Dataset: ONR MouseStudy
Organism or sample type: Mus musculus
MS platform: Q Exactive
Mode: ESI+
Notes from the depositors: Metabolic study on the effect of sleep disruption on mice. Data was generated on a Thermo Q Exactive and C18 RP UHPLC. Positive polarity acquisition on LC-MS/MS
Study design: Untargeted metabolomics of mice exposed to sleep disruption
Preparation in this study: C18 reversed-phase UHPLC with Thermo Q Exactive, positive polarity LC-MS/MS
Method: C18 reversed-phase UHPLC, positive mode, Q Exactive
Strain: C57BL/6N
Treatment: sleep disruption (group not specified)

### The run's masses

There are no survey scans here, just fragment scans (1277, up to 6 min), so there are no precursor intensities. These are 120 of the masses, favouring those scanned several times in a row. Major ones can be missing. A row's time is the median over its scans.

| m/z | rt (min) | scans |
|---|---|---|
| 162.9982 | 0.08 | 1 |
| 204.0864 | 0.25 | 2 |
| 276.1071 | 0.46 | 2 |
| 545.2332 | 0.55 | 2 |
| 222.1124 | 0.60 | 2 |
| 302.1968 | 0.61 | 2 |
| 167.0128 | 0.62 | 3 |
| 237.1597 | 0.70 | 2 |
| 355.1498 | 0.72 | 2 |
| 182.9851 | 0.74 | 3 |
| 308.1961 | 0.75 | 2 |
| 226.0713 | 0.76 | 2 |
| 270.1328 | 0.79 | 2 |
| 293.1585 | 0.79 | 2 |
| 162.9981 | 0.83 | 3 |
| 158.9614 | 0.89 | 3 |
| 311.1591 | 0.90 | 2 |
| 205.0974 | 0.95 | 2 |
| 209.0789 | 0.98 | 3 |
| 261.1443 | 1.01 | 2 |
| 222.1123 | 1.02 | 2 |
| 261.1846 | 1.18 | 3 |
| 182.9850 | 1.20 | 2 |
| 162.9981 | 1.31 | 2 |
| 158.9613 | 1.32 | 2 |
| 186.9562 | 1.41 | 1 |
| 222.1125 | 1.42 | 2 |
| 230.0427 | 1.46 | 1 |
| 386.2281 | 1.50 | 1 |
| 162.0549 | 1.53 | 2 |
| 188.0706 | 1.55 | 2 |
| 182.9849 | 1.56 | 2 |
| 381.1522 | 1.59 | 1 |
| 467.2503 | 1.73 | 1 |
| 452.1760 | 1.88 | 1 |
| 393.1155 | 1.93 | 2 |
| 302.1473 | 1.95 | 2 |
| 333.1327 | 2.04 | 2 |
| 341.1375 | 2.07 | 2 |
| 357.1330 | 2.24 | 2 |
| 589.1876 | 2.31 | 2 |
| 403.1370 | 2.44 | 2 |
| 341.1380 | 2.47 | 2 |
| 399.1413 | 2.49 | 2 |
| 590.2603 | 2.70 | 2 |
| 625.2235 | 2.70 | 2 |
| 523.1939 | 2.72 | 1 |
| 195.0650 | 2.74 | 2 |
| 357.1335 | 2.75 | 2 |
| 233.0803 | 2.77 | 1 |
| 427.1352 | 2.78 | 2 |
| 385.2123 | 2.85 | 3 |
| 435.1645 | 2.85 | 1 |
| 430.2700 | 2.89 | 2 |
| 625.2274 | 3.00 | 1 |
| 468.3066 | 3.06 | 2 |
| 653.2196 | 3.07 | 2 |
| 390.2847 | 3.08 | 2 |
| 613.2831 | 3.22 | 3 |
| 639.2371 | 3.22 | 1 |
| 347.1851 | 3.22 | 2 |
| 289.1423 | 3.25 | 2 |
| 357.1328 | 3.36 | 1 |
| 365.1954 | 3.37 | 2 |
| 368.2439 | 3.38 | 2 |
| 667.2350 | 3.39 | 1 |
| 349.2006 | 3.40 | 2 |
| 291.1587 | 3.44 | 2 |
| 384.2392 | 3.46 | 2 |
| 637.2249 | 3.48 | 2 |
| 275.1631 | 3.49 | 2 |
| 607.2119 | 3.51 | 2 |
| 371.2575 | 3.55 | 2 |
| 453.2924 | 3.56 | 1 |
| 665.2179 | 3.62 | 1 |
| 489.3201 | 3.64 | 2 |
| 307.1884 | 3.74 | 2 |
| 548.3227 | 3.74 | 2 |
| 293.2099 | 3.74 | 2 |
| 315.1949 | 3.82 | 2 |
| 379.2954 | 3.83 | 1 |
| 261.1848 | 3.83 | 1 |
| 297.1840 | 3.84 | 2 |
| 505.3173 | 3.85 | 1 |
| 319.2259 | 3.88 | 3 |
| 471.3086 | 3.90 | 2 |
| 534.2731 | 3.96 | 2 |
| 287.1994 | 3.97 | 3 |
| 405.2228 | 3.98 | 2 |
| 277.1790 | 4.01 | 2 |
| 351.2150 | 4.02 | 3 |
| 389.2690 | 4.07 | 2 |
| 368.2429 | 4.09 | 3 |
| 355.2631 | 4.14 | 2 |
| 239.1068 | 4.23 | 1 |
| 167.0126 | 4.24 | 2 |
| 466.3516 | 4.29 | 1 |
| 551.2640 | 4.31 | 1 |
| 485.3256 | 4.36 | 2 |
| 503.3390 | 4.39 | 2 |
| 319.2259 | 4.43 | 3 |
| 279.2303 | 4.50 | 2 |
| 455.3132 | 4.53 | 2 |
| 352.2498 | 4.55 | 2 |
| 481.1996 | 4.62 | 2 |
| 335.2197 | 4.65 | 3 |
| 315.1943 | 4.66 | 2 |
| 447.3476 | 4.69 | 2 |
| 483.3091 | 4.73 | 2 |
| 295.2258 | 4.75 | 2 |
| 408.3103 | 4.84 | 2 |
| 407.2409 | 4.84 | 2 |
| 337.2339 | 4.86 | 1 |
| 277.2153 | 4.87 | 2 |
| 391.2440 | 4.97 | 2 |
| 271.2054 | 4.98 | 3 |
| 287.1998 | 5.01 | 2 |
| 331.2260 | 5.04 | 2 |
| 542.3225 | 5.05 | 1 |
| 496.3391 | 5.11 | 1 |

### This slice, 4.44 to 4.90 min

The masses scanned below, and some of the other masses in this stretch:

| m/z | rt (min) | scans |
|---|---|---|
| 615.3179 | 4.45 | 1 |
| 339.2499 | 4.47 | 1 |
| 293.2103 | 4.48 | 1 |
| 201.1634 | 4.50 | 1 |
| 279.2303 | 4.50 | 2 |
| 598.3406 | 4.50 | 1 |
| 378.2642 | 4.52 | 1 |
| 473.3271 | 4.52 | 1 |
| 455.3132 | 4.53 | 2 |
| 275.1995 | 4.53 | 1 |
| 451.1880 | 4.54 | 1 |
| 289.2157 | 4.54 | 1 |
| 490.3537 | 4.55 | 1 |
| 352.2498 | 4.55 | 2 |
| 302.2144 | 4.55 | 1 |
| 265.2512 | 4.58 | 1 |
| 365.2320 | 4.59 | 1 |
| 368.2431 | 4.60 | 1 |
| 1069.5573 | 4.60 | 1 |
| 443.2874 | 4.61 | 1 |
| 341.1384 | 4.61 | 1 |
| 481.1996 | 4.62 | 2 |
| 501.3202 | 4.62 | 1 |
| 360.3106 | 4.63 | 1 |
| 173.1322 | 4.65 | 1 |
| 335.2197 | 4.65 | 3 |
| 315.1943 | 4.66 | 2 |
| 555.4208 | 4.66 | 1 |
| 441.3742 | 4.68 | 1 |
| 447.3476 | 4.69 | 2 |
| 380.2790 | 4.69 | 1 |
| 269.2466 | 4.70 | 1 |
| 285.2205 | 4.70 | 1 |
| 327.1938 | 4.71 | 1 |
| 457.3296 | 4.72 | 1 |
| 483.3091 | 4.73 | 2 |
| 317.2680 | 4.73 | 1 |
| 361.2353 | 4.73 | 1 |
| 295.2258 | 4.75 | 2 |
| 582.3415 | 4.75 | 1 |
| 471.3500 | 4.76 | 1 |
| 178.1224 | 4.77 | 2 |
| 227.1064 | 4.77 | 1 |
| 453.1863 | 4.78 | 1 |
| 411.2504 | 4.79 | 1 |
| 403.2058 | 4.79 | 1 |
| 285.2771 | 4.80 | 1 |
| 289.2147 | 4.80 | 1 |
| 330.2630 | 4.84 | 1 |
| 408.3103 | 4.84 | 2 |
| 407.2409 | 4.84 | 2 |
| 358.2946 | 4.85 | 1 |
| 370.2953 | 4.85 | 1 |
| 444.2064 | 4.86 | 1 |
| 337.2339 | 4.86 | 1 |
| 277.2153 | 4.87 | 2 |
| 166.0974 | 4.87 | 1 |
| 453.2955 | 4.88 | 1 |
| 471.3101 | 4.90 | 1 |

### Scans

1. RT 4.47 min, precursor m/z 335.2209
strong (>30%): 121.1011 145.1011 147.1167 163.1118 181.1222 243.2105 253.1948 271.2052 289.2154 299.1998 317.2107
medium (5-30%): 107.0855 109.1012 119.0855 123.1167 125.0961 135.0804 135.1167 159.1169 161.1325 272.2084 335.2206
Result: Ion formula C20H31O4+; adduct and structure open. Confidence 1.00.
Assigned peaks: 335.2206 = C20H31O4+ (precursor); 317.2107 = C20H29O3+ (loss of H2O); 299.1998 = C20H27O2+ (loss of 2 H2O); 289.2154 = C19H29O2+ (loss of CH2O2); 271.2052 = C19H27O+ (loss of CH2O2 + H2O); 253.1948 = C19H25+; 243.2105 = C18H27+ (loss of C2H4O4); 181.1222 = C11H17O2+ (loss of C9H14O2); 163.1118 = C11H15O+ (loss of C9H16O3); 161.1325 = C12H17+ (loss of C8H14O4); 159.1169 = C12H15+ (loss of C8H16O4); 147.1167 = C11H15+ (loss of C9H16O4); 145.1011 = C11H13+ (loss of C9H18O4); 135.1167 = C10H15+; 135.0804 = C9H11O+; 125.0961 = C8H13O+; 123.1167 = C9H15+; 121.1011 = C9H13+; 119.0855 = C9H11+; 109.1012 = C8H13+; 107.0855 = C8H11+

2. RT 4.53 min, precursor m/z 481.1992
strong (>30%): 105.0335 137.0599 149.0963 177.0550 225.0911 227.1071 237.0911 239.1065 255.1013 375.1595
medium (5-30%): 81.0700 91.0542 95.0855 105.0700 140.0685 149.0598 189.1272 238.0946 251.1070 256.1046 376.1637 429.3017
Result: Likely formula C31H28O5 ([M+H]+, ion C31H29O5+). Confidence 0.72.
Assigned peaks: 375.1595 = C24H23O4+ (loss of C7H6O); 255.1013 = C16H15O3+; 251.1070 = C17H15O2+; 239.1065 = C16H15O2+; 237.0911 = C16H13O2+; 227.1071 = C15H15O2+; 225.0911 = C15H13O2+; 189.1272 = C13H17O+; 177.0550 = C10H9O3+; 149.0963 = C10H13O+; 149.0598 = C9H9O2+; 137.0599 = C8H9O2+; 105.0700 = C8H9+; 105.0335 = C7H5O+; 95.0855 = C7H11+; 91.0542 = C7H7+; 81.0700 = C6H9+

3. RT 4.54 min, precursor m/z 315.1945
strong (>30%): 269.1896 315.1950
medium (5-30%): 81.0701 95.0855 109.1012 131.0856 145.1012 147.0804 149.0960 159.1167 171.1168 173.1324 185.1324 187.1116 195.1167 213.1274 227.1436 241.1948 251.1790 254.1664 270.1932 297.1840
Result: Ion formula C20H27O3+; adduct and structure open. Confidence 1.00. Class: Prenol lipids.
Assigned peaks: 315.1950 = C20H27O3+ (precursor); 297.1840 = C20H25O2+ (loss of H2O); 269.1896 = C19H25O+ (loss of CH2O2); 254.1664 = C18H22O+•; 251.1790 = C19H23+ (loss of CH2O2 + H2O); 241.1948 = C18H25+ (loss of C2H2O3); 227.1436 = C16H19O+ (loss of C4H8O2); 213.1274 = C15H17O+ (loss of C5H10O2); 195.1167 = C15H15+ (loss of C5H12O3); 187.1116 = C13H15O+ (loss of C7H12O2); 185.1324 = C14H17+ (loss of C6H10O3); 173.1324 = C13H17+ (loss of C7H10O3); 171.1168 = C13H15+ (loss of C7H12O3); 159.1167 = C12H15+ (loss of C8H12O3); 149.0960 = C10H13O+ (loss of C10H14O2); 147.0804 = C10H11O+ (loss of C10H16O2); 145.1012 = C11H13+ (loss of C9H14O3); 131.0856 = C10H11+ (loss of C10H16O3); 109.1012 = C8H13+; 95.0855 = C7H11+; 81.0701 = C6H9+

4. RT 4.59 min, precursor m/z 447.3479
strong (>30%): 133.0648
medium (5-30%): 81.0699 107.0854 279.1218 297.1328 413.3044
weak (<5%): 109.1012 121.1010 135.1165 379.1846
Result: Ion formula C28H47O4+; adduct and structure open. Confidence 0.95.
Assigned peaks: 413.3044 = C27H41O3+; 135.1165 = C10H15+; 133.0648 = C9H9O+; 121.1010 = C9H13+; 109.1012 = C8H13+; 107.0854 = C8H11+; 81.0699 = C6H9+

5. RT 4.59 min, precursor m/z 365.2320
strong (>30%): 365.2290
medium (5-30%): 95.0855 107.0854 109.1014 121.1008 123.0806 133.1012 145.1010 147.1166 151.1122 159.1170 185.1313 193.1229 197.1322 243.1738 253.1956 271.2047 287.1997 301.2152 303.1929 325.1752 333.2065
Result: Likely formula C21H32O5 ([M+H]+, ion C21H33O5+). Confidence 0.82.
Assigned peaks: 365.2290 = C21H33O5+ (precursor); 333.2065 = C20H29O4+ (loss of CH4O); 301.2152 = C20H29O2+ (loss of CH2O2 + H2O); 287.1997 = C19H27O2+ (loss of C2H6O3); 271.2047 = C19H27O+ (loss of C2H6O4); 253.1956 = C19H25+; 243.1738 = C17H23O+ (loss of C4H10O4); 197.1322 = C15H17+; 193.1229 = C12H17O2+ (loss of C9H16O3); 185.1313 = C14H17+ (loss of C7H16O5); 159.1170 = C12H15+; 151.1122 = C10H15O+; 147.1166 = C11H15+; 145.1010 = C11H13+; 133.1012 = C10H13+; 123.0806 = C8H11O+; 121.1008 = C9H13+; 109.1014 = C8H13+; 107.0854 = C8H11+; 95.0855 = C7H11+

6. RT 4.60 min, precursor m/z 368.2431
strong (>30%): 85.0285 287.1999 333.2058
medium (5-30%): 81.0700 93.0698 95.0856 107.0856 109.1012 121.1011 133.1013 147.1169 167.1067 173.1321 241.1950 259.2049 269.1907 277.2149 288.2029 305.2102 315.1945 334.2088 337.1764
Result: Level 3: CAR 13:3;O | C20H33NO5 | [M+H]+. Only the carbons, unsaturation and extra oxygens of the chain are known.
Assigned peaks: 333.2058 = C20H29O4+ (loss of H2O + NH3); 315.1945 = C20H27O3+ (loss of 2 H2O + NH3); 305.2102 = C19H29O3+ (loss of CH5NO2); 287.1999 = C19H27O2+; 277.2149 = C18H29O2+ (loss of C2H5NO3); 269.1907 = C19H25O+; 259.2049 = C18H27O+ (loss of C2H7NO4); 241.1950 = C18H25+; 173.1321 = C13H17+ (loss of C7H17NO5); 167.1067 = C10H15O2+; 147.1169 = C11H15+; 133.1013 = C10H13+; 121.1011 = C9H13+; 109.1012 = C8H13+; 107.0856 = C8H11+; 95.0856 = C7H11+; 93.0698 = C7H9+; 85.0285 = C4H5O2+; 81.0700 = C6H9+

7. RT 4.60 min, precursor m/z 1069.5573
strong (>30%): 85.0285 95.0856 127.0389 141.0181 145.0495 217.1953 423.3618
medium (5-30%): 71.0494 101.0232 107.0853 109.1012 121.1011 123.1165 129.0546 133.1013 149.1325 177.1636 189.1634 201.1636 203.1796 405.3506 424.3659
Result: Likely Soyasaponin bg, CC1=C(O)C(=O)CC(OC2CC(C)(C)CC3C4=CCC5C6(C)CCC(OC7OC(C(=O)O)C(O)C(O)C7OC7OC(CO)C(O)C(O)C7OC7OC(C)C(O)C(O)C7O)C(C)(CO)C6CCC5(C)C4(C)CCC23C)O1 or a close isomer (C54H84O21, [M+H]+). Confidence 0.89.
Assigned peaks: 423.3618 = C30H47O+; 405.3506 = C30H45+; 217.1953 = C16H25+; 203.1796 = C15H23+; 201.1636 = C15H21+; 189.1634 = C14H21+; 177.1636 = C13H21+; 149.1325 = C11H17+; 145.0495 = C6H9O4+; 141.0181 = C6H5O4+; 133.1013 = C10H13+; 129.0546 = C6H9O3+; 127.0389 = C6H7O3+; 123.1165 = C9H15+; 121.1011 = C9H13+; 109.1012 = C8H13+; 107.0853 = C8H11+; 101.0232 = C4H5O3+; 95.0856 = C7H11+; 85.0285 = C4H5O2+; 71.0494 = C4H7O+
Possible structures (probability): Soyasaponin bg, CC1=C(O)C(=O)CC(OC2CC(C)(C)CC3C4=CCC5C6(C)CCC(OC7OC(C(=O)O)C(O)C(O)C7OC7OC(CO)C(O)C(O)C7OC7OC(C)C(O)C(O)C7O)C(C)(CO)C6CCC5(C)C4(C)CCC23C)O1 as [M+H]+ (21%); Primulic acid, CC1OC(OC2C(OC3CCC4(C)C(CCC5(C)C4CC=C4C6CC(C)(C)CCC6(CO)C(O)CC45C)C3(C)C)OC(C(=O)O)C(OC3OC(COC4OC(CO)C(O)C(O)C4O)C(O)C(O)C3O)C2O)C(O)C(O)C1O as [M+H-2H2O]+ (3%); other (76%)

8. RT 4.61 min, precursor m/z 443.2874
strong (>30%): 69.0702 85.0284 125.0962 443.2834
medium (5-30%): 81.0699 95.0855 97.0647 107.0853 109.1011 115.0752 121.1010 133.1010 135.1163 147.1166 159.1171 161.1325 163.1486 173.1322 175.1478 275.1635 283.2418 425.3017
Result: Small ions: 173.1322 C13H17+, 163.1486 C12H19+, 161.1325 C12H17+, 159.1171 C12H15+, 147.1166 C11H15+, 135.1163 C10H15+, 133.1010 C10H13+, 121.1010 C9H13+, 109.1011 C8H13+, 107.0853 C8H11+, 95.0855 C7H11+, 85.0284 C4H5O2+, 81.0699 C6H9+, 69.0702 C5H9+.

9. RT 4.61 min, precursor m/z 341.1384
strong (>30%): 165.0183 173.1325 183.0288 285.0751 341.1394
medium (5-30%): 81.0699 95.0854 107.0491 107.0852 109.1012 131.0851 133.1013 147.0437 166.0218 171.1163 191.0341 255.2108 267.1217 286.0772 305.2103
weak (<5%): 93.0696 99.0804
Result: Likely 6-Prenylnaringenin, CC(C)=CCc1c(O)cc2c(c1O)C(=O)CC(c1ccc(O)cc1)O2 or a close isomer (C20H20O5, [M+H]+). Confidence 0.85.
Assigned peaks: 341.1394 = C20H21O5+ (precursor); 285.0751 = C16H13O5+ (loss of C4H8); 191.0341 = C10H7O4+ (loss of C10H14O); 183.0288 = C8H7O5+ (loss of C12H14); 173.1325 = C13H17+ (loss of C7H4O5); 171.1163 = C13H15+ (loss of C7H6O5); 165.0183 = C8H5O4+ (loss of C12H16O); 147.0437 = C9H7O2+ (loss of C11H14O3); 133.1013 = C10H13+; 131.0851 = C10H11+; 109.1012 = C8H13+; 107.0852 = C8H11+; 107.0491 = C7H7O+; 99.0804 = C6H11O+; 95.0854 = C7H11+; 93.0696 = C7H9+; 81.0699 = C6H9+

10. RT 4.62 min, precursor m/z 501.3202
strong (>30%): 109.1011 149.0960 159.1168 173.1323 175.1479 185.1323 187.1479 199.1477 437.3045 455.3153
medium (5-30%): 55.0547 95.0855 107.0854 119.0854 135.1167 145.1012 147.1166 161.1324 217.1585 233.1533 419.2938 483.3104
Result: Ion formula C30H45O6+; adduct and structure open. Confidence 1.00.
Assigned peaks: 483.3104 = C30H43O5+ (loss of H2O); 455.3153 = C29H43O4+ (loss of CH2O2); 437.3045 = C29H41O3+ (loss of CH2O2 + H2O); 419.2938 = C29H39O2+; 233.1533 = C15H21O2+; 217.1585 = C15H21O+; 199.1477 = C15H19+; 187.1479 = C14H19+; 185.1323 = C14H17+; 175.1479 = C13H19+; 173.1323 = C13H17+; 161.1324 = C12H17+; 159.1168 = C12H15+; 149.0960 = C10H13O+; 147.1166 = C11H15+; 145.1012 = C11H13+; 135.1167 = C10H15+; 119.0854 = C9H11+; 109.1011 = C8H13+; 107.0854 = C8H11+; 95.0855 = C7H11+; 55.0547 = C4H7+

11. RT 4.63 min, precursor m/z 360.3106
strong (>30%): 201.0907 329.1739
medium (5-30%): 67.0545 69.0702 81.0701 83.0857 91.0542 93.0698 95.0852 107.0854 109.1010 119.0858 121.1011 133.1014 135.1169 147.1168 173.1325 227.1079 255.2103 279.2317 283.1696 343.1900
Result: Likely formula C20H38O4 ([M+NH4]+, ion C20H42NO4+). This scan alone may not settle the call. Confidence 0.75.
Assigned peaks: 279.2317 = C18H31O2+; 173.1325 = C13H17+; 147.1168 = C11H15+; 135.1169 = C10H15+; 133.1014 = C10H13+; 121.1011 = C9H13+; 119.0858 = C9H11+; 109.1010 = C8H13+; 107.0854 = C8H11+; 95.0852 = C7H11+; 93.0698 = C7H9+; 91.0542 = C7H7+; 83.0857 = C6H11+; 81.0701 = C6H9+; 69.0702 = C5H9+; 67.0545 = C5H7+

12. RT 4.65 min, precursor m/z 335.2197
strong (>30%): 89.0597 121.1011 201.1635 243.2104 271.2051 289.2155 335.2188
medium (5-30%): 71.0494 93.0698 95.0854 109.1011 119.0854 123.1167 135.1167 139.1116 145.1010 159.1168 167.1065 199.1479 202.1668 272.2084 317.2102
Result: Ion formula C20H31O4+; adduct and structure open. Confidence 1.00.
Assigned peaks: 335.2188 = C20H31O4+ (precursor); 317.2102 = C20H29O3+ (loss of H2O); 289.2155 = C19H29O2+ (loss of CH2O2); 271.2051 = C19H27O+ (loss of CH2O2 + H2O); 243.2104 = C18H27+ (loss of C2H4O4); 201.1635 = C15H21+ (loss of C5H10O4); 199.1479 = C15H19+ (loss of C5H12O4); 167.1065 = C10H15O2+ (loss of C10H16O2); 159.1168 = C12H15+ (loss of C8H16O4); 145.1010 = C11H13+ (loss of C9H18O4); 139.1116 = C9H15O+ (loss of C11H16O3); 135.1167 = C10H15+; 123.1167 = C9H15+; 121.1011 = C9H13+; 119.0854 = C9H11+; 109.1011 = C8H13+; 95.0854 = C7H11+; 93.0698 = C7H9+; 71.0494 = C4H7O+

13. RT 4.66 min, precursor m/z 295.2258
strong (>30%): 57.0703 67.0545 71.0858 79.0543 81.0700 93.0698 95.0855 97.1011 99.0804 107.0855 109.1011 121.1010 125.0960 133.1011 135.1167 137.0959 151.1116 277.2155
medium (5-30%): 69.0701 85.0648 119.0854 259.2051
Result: Ion formula C18H31O3+; adduct and structure open. Confidence 1.00.
Assigned peaks: 277.2155 = C18H29O2+ (loss of H2O); 259.2051 = C18H27O+ (loss of 2 H2O); 151.1116 = C10H15O+ (loss of C8H16O2); 137.0959 = C9H13O+ (loss of C9H18O2); 135.1167 = C10H15+ (loss of C8H16O3); 133.1011 = C10H13+ (loss of C8H18O3); 125.0960 = C8H13O+ (loss of C10H18O2); 121.1010 = C9H13+ (loss of C9H18O3); 119.0854 = C9H11+ (loss of C9H20O3); 109.1011 = C8H13+ (loss of C10H18O3); 107.0855 = C8H11+ (loss of C10H20O3); 99.0804 = C6H11O+ (loss of C12H20O2); 97.1011 = C7H13+ (loss of C11H18O3); 95.0855 = C7H11+; 93.0698 = C7H9+; 85.0648 = C5H9O+; 81.0700 = C6H9+; 79.0543 = C6H7+; 71.0858 = C5H11+; 69.0701 = C5H9+; 67.0545 = C5H7+; 57.0703 = C4H9+

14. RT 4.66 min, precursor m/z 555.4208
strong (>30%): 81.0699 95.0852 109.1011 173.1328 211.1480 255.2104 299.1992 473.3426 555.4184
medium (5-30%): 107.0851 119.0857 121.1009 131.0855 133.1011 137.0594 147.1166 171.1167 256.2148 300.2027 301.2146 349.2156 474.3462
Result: Small ions: 173.1328 C13H17+, 171.1167 C13H15+, 147.1166 C11H15+, 133.1011 C10H13+, 131.0855 C10H11+, 121.1009 C9H13+, 119.0857 C9H11+, 109.1011 C8H13+, 107.0851 C8H11+, 95.0852 C7H11+, 81.0699 C6H9+. Formula candidates: C39H55O2+, score 0.33.

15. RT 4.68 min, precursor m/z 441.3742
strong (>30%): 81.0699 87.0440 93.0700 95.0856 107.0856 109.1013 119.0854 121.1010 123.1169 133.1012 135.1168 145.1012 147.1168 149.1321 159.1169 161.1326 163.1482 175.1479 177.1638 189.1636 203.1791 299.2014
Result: Ion formula C30H49O2+; adduct and structure open. This scan alone may not settle the call. Confidence 0.97.
Assigned peaks: 299.2014 = C20H27O2+ (loss of C10H22); 203.1791 = C15H23+; 189.1636 = C14H21+; 177.1638 = C13H21+; 175.1479 = C13H19+; 163.1482 = C12H19+; 161.1326 = C12H17+; 159.1169 = C12H15+; 149.1321 = C11H17+; 147.1168 = C11H15+; 145.1012 = C11H13+; 135.1168 = C10H15+; 133.1012 = C10H13+; 123.1169 = C9H15+; 121.1010 = C9H13+; 119.0854 = C9H11+; 109.1013 = C8H13+; 107.0856 = C8H11+; 95.0856 = C7H11+; 93.0700 = C7H9+; 87.0440 = C4H7O2+; 81.0699 = C6H9+

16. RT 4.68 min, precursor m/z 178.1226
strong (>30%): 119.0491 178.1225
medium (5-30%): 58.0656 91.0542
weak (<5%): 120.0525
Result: Ion formula C11H16NO+; adduct and structure open. Confidence 1.00.
Assigned peaks: 178.1225 = C11H16NO+ (precursor); 119.0491 = C8H7O+ (loss of C3H9N); 91.0542 = C7H7+ (loss of C4H9NO); 58.0656 = C3H8N+ (loss of C8H8O)
Possible structures for C11H16NO [M]+ (probability): (3-formylphenyl)methyl-trimethylazanium, C[N+](C)(C)Cc1cccc(C=O)c1 (34%); (2-formylphenyl)methyl-trimethylazanium, C[N+](C)(C)Cc1ccccc1C=O (27%); trimethyl(phenacyl)azanium, C[N+](C)(C)CC(=O)c1ccccc1 (16%); (4-formylphenyl)methyl-trimethylazanium, C[N+](C)(C)Cc1ccc(C=O)cc1 (4%); other (19%)

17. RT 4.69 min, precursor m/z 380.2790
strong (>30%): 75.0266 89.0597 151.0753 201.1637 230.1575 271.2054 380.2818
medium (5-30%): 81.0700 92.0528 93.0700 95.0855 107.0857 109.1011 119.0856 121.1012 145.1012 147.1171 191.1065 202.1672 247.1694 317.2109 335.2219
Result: Likely formula C22H34O4 ([M+NH4]+, ion C22H38NO4+). Confidence 0.76.
Assigned peaks: 380.2818 = C22H38NO4+ (precursor); 335.2219 = C20H31O4+ (loss of C2H7N); 317.2109 = C20H29O3+; 271.2054 = C19H27O+; 247.1694 = C16H23O2+ (loss of C6H15NO2); 201.1637 = C15H21+ (loss of C7H17NO4); 191.1065 = C12H15O2+ (loss of C10H23NO2); 151.0753 = C9H11O2+; 147.1171 = C11H15+; 145.1012 = C11H13+; 121.1012 = C9H13+; 119.0856 = C9H11+; 109.1011 = C8H13+; 107.0857 = C8H11+; 95.0855 = C7H11+; 93.0700 = C7H9+; 81.0700 = C6H9+

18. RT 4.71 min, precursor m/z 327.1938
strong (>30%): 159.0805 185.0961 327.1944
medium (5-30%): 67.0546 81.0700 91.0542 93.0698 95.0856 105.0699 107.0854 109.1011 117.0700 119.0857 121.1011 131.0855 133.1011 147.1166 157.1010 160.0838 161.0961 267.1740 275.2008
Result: Precursor loses C2H4O2 to 267.1740. Small ions: 157.1010 C12H13+, 147.1166 C11H15+, 133.1011 C10H13+, 131.0855 C10H11+, 121.1011 C9H13+, 119.0857 C9H11+, 117.0700 C9H9+, 109.1011 C8H13+, 107.0854 C8H11+, 105.0699 C8H9+, 95.0856 C7H11+, 93.0698 C7H9+, 91.0542 C7H7+, 81.0700 C6H9+, 67.0546 C5H7+. Possible markers: 91.0542 (benzyl or tropylium). Formula candidates: C21H27O3+, score 0.49.

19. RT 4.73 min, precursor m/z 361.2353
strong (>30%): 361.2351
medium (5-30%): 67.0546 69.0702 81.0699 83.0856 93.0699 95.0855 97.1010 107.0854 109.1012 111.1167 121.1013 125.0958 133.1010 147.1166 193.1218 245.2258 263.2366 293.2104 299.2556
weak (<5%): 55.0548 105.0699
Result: Ion formula probably C22H33O4+. This scan alone may not settle the call. Confidence 0.73.
Assigned peaks: 361.2351 = C22H33O4+ (precursor); 293.2104 = C18H29O3+ (loss of C4H4O); 263.2366 = C18H31O+ (loss of C4H2O3); 245.2258 = C18H29+ (loss of C4H4O4); 193.1218 = C12H17O2+ (loss of C10H16O2); 147.1166 = C11H15+; 133.1010 = C10H13+; 125.0958 = C8H13O+; 121.1013 = C9H13+; 111.1167 = C8H15+; 109.1012 = C8H13+; 107.0854 = C8H11+; 105.0699 = C8H9+; 97.1010 = C7H13+; 95.0855 = C7H11+; 93.0699 = C7H9+; 83.0856 = C6H11+; 81.0699 = C6H9+; 69.0702 = C5H9+; 67.0546 = C5H7+; 55.0548 = C4H7+

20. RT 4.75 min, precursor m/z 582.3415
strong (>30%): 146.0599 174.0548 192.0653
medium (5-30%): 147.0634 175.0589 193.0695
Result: Ion formula C34H48NO7+; adduct and structure open. Confidence 0.98.
Assigned peaks: 192.0653 = C10H10NO3+; 174.0548 = C10H8NO2+; 146.0599 = C9H8NO+

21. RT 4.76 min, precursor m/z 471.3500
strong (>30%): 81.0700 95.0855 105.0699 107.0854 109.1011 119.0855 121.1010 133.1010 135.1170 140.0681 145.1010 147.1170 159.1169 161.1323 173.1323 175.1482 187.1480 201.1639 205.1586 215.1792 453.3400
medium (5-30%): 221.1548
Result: Likely formula C30H46O4 ([M+H]+, ion C30H47O4+). This scan alone may not settle the call. Confidence 0.76.
Assigned peaks: 221.1548 = C14H21O2+; 215.1792 = C16H23+; 205.1586 = C14H21O+; 201.1639 = C15H21+; 187.1480 = C14H19+; 175.1482 = C13H19+; 173.1323 = C13H17+; 161.1323 = C12H17+; 159.1169 = C12H15+; 147.1170 = C11H15+; 145.1010 = C11H13+; 135.1170 = C10H15+; 133.1010 = C10H13+; 121.1010 = C9H13+; 119.0855 = C9H11+; 109.1011 = C8H13+; 107.0854 = C8H11+; 105.0699 = C8H9+; 95.0855 = C7H11+; 81.0700 = C6H9+
Possible structures for C30H46O4 [M+H]+ (probability): C=C(C)C1CCC2(C(=O)O)CCC3(C)C(CCC4C5(C)CCC(=O)C(C)(C)C5C(O)CC43C)C12 (7%); Gypsogenin, CC1(C)CCC2(C(=O)O)CCC3(C)C(=CCC4C5(C)CCC(O)C(C)(C=O)C5CCC43C)C2C1 (5%); other (88%)

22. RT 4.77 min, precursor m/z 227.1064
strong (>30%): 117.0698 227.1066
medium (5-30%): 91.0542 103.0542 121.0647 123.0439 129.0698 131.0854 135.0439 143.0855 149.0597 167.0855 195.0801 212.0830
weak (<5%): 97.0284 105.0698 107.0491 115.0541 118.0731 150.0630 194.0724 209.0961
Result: Tentatively Pinosylvin methyl ether, COc1cc(O)cc(C=Cc2ccccc2)c1 (C15H14O2, [M+H]+). Confidence 0.65.
Assigned peaks: 227.1066 = C15H15O2+ (precursor); 212.0830 = C14H12O2+•; 209.0961 = C15H13O+ (loss of H2O); 195.0801 = C14H11O+ (loss of CH4O); 194.0724 = C14H10O+•; 167.0855 = C13H11+ (loss of C2H4O2); 149.0597 = C9H9O2+ (loss of C6H6); 143.0855 = C11H11+ (loss of C4H4O2); 135.0439 = C8H7O2+ (loss of C7H8); 131.0854 = C10H11+ (loss of C5H4O2); 129.0698 = C10H9+ (loss of C5H6O2); 123.0439 = C7H7O2+ (loss of C8H8); 121.0647 = C8H9O+ (loss of C7H6O); 117.0698 = C9H9+ (loss of C6H6O2); 115.0541 = C9H7+ (loss of C6H8O2); 107.0491 = C7H7O+ (loss of C8H8O); 105.0698 = C8H9+ (loss of C7H6O2); 103.0542 = C8H7+ (loss of C7H8O2); 97.0284 = C5H5O2+ (loss of C10H10); 91.0542 = C7H7+ (loss of C8H8O2)
Possible structures for C15H14O2 [M+H]+ (probability): Pinosylvin methyl ether, COc1cc(O)cc(C=Cc2ccccc2)c1 (65%); C=C1C(OC)=CC(=O)C1C=Cc1ccccc1 (4%); 5-methoxy-2-[(E)-2-phenylethenyl]phenol, COc1ccc(C=Cc2ccccc2)c(O)c1 (3%); other (28%)

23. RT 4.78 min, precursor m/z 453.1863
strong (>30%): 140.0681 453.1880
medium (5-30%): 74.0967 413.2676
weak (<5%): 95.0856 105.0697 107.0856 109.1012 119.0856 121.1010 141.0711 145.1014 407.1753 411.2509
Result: Ion formula probably C24H30NaO7+. Another ion of the same compound would help confirm this.

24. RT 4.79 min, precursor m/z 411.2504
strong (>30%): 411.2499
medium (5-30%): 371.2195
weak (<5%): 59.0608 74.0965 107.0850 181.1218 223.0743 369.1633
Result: Ion formula probably C24H36NaO4+. Confidence 0.75.
Assigned peaks: 411.2499 = C24H36NaO4+ (precursor); 181.1218 = C11H17O2+; 107.0850 = C8H11+
Possible structures for C24H36O4 [M+Na]+ (probability): 9(11),(5beta)-Cholenic acid-3alpha-ol-12-one, CC(CCC(=O)O)C1CCC2C3CCC4CC(O)CCC4(C)C3=CC(=O)C12C (9%); CCC1OC2(C(C)=O)CCC3(O1)C1CCC4CC(=O)CCC4(C)C1CCC23C (in silico) (3%); other (88%)

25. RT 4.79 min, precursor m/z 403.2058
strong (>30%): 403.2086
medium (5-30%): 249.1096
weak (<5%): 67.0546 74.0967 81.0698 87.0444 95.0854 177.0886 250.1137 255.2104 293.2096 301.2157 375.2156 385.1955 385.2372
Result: Precursor loses H2O to 385.1955. Small ions: 95.0854 C7H11+, 87.0444 C4H7O2+, 81.0698 C6H9+, 74.0967 C4H12N+, 67.0546 C5H7+.

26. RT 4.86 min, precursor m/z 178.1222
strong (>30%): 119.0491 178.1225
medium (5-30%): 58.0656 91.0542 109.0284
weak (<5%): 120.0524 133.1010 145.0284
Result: Ion formula C11H16NO+; adduct and structure open. Confidence 1.00.
Assigned peaks: 178.1225 = C11H16NO+ (precursor); 133.1010 = C10H13+ (loss of CH3NO); 119.0491 = C8H7O+ (loss of C3H9N); 91.0542 = C7H7+ (loss of C4H9NO); 58.0656 = C3H8N+ (loss of C8H8O)
Possible structures for C11H16NO [M]+ (probability): (3-formylphenyl)methyl-trimethylazanium, C[N+](C)(C)Cc1cccc(C=O)c1 (34%); (2-formylphenyl)methyl-trimethylazanium, C[N+](C)(C)Cc1ccccc1C=O (27%); trimethyl(phenacyl)azanium, C[N+](C)(C)CC(=O)c1ccccc1 (16%); (4-formylphenyl)methyl-trimethylazanium, C[N+](C)(C)Cc1ccc(C=O)cc1 (4%); other (19%)

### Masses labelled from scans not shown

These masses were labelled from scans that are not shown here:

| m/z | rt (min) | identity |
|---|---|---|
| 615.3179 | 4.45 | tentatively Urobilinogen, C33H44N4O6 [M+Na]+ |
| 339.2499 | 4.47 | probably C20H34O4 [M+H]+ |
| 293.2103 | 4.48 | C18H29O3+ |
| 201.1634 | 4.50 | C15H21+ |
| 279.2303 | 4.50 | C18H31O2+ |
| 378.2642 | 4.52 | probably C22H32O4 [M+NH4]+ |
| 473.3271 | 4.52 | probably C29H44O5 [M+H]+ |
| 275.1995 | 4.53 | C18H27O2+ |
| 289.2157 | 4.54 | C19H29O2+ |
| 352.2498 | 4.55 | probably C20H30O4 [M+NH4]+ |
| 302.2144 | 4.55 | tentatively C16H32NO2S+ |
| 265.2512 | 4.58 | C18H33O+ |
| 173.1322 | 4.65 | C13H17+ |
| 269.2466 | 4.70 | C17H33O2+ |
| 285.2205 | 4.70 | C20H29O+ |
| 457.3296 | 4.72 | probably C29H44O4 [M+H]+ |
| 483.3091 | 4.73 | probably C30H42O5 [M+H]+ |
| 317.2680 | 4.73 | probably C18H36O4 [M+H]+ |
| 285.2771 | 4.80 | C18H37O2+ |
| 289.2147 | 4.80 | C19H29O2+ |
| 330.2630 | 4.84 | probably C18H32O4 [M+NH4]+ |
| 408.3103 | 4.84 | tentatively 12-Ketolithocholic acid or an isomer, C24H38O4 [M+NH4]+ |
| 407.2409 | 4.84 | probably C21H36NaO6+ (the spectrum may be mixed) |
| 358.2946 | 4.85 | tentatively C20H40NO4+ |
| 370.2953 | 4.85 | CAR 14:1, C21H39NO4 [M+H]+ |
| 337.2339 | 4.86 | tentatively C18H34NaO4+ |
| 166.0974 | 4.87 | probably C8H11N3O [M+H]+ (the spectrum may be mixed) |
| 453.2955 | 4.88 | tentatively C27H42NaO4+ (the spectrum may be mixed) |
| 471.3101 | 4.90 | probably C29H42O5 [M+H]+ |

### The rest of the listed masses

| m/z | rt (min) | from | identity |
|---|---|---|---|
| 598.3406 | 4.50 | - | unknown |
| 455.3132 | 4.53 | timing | probably [M+H-H2O]+ of the molecule that gives 473.3271 (C29H44O5) |
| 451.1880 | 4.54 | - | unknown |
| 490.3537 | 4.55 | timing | probably [M+NH4]+ of the molecule that gives 473.3271 (C29H44O5) |
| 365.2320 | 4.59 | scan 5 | probably C21H32O5 [M+H]+ |
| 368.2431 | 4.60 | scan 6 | CAR 13:3;O, C20H33NO5 [M+H]+ |
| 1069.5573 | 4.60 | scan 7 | likely Soyasaponin bg or an isomer, C54H84O21 [M+H]+ |
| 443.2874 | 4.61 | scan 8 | unknown |
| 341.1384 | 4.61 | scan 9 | likely 6-Prenylnaringenin or an isomer, C20H20O5 [M+H]+ |
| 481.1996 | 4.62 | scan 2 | probably C31H28O5 [M+H]+ |
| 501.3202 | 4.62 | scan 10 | C30H45O6+ |
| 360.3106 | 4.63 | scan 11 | probably C20H38O4 [M+NH4]+ |
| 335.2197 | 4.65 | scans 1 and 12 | C20H31O4+ |
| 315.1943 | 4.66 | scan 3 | C20H27O3+ |
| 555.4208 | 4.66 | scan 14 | unknown |
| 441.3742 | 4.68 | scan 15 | probably C30H49O2+ |
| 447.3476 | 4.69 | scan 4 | C28H47O4+ |
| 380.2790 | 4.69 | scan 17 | probably C22H34O4 [M+NH4]+ |
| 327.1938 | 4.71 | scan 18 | unknown |
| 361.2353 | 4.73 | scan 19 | tentatively C22H33O4+ |
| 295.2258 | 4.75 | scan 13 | C18H31O3+ |
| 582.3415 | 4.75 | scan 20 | C34H48NO7+ |
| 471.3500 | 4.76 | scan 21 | probably C30H46O4 [M+H]+ |
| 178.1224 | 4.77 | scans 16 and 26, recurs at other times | C11H16NO+ (perhaps background, or a peak's tail) |
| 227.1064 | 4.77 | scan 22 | tentatively Pinosylvin methyl ether, C15H14O2 [M+H]+ |
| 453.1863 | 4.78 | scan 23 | tentatively C24H30NaO7+ |
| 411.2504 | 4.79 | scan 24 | tentatively C24H36NaO4+ |
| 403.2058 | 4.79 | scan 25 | unknown |
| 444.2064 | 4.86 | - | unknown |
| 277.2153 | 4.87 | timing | probably [M+H-2H2O]+ of the molecule that gives 330.2630 (C18H32O4) |

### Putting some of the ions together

- At 4.52 min, 3 masses probably come from one molecule, C29H44O5: 473.3271 [M+H]+, 490.3537 [M+NH4]+ and 455.3132 [M+H-H2O]+.
- At 4.84 min, 2 masses probably come from one molecule, C18H32O4: 330.2630 [M+NH4]+ and 277.2153 [M+H-2H2O]+.